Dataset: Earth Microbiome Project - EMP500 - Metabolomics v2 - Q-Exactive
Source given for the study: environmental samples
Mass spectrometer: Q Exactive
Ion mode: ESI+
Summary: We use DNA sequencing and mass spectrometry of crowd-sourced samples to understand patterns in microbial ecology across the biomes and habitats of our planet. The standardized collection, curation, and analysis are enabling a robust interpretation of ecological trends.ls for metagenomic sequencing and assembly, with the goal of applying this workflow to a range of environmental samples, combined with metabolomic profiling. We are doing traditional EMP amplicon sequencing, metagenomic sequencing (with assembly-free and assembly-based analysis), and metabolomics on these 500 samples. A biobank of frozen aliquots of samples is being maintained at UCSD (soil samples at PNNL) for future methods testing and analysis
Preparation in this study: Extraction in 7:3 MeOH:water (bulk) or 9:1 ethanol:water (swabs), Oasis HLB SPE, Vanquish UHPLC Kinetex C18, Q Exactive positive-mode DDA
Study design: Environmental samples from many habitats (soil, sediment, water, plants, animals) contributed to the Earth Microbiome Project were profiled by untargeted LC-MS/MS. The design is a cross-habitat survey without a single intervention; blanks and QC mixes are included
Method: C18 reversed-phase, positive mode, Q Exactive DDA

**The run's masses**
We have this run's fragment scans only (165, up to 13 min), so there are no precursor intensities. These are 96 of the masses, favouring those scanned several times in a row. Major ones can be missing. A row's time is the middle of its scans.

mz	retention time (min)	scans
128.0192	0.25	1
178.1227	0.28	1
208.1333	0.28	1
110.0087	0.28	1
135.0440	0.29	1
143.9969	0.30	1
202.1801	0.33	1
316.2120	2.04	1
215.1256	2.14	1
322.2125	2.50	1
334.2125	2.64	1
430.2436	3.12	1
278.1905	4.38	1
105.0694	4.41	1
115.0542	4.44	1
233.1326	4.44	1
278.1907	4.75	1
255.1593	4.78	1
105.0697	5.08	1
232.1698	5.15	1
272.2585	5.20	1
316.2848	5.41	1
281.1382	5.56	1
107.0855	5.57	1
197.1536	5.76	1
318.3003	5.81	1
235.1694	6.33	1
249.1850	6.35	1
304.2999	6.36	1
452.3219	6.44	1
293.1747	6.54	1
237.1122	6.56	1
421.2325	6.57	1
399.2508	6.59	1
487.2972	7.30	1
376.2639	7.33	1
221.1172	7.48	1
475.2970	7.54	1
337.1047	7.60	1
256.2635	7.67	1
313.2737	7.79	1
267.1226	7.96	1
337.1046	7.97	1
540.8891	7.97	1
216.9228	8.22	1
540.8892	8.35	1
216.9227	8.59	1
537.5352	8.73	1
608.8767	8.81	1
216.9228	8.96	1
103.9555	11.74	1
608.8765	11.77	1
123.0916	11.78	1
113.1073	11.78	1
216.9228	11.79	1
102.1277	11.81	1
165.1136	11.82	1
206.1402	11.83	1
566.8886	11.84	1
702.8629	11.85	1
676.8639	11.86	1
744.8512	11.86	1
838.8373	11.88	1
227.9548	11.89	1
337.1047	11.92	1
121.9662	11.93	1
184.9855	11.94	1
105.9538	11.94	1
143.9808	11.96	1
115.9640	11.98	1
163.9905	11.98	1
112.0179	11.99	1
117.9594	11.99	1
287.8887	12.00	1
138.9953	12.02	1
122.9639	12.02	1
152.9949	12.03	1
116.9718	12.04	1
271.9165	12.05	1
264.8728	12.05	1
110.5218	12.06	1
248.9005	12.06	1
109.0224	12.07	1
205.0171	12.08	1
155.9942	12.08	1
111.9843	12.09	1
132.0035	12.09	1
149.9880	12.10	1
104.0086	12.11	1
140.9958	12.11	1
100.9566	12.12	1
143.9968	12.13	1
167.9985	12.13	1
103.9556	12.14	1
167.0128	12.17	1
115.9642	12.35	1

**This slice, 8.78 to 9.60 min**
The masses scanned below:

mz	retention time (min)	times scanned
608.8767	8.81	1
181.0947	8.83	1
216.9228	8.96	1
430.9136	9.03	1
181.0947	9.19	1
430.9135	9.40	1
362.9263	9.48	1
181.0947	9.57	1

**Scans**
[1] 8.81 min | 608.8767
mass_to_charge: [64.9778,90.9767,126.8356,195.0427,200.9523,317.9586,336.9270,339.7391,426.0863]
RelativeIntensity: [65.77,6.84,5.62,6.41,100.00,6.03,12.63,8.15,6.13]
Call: Likely inorganic or metal-containing ion.

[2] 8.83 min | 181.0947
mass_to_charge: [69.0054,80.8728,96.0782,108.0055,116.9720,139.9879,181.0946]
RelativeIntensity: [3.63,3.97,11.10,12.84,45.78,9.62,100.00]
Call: Tentative composition C7H14N2NaO2+.

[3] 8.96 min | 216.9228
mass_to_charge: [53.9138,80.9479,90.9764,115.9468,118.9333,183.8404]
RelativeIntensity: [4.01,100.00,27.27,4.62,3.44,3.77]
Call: Reads as salt cluster ion (C2O2ClF3Na3+).

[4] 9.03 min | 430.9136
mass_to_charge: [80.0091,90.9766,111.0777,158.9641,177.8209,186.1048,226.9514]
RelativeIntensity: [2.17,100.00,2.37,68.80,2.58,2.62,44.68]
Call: Likely salt cluster ion.

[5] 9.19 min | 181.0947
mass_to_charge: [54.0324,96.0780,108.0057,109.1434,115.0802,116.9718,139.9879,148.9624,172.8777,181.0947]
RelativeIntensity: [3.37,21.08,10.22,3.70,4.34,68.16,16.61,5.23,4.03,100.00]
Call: Tentative composition C7H14N2NaO2+.

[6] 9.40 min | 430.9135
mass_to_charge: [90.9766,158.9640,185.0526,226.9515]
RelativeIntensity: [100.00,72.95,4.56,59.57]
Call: Likely salt cluster ion.

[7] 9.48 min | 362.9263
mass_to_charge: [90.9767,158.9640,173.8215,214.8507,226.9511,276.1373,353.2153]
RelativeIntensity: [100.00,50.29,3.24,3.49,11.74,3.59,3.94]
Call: Likely salt cluster ion.

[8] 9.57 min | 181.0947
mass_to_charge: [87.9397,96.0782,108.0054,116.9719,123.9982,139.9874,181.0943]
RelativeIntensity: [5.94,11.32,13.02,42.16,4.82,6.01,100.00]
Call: Composition C7H14N2NaO2+; not identified further. This scan alone may not settle the call.

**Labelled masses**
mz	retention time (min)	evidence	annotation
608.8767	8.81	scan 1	probably an inorganic or metal-containing ion
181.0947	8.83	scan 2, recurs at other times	tentatively C7H14N2NaO2+ (perhaps background, or a peak's tail)
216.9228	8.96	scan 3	probably a salt cluster ion
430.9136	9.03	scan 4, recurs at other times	probably a salt cluster ion (perhaps background, or a peak's tail)
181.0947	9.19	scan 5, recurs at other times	tentatively C7H14N2NaO2+ (perhaps background, or a peak's tail)
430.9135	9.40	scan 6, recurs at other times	probably a salt cluster ion (perhaps background, or a peak's tail)
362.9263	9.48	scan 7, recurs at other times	probably a salt cluster ion (perhaps background, or a peak's tail)
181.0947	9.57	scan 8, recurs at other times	probably C7H14N2NaO2+ (perhaps background, or a peak's tail)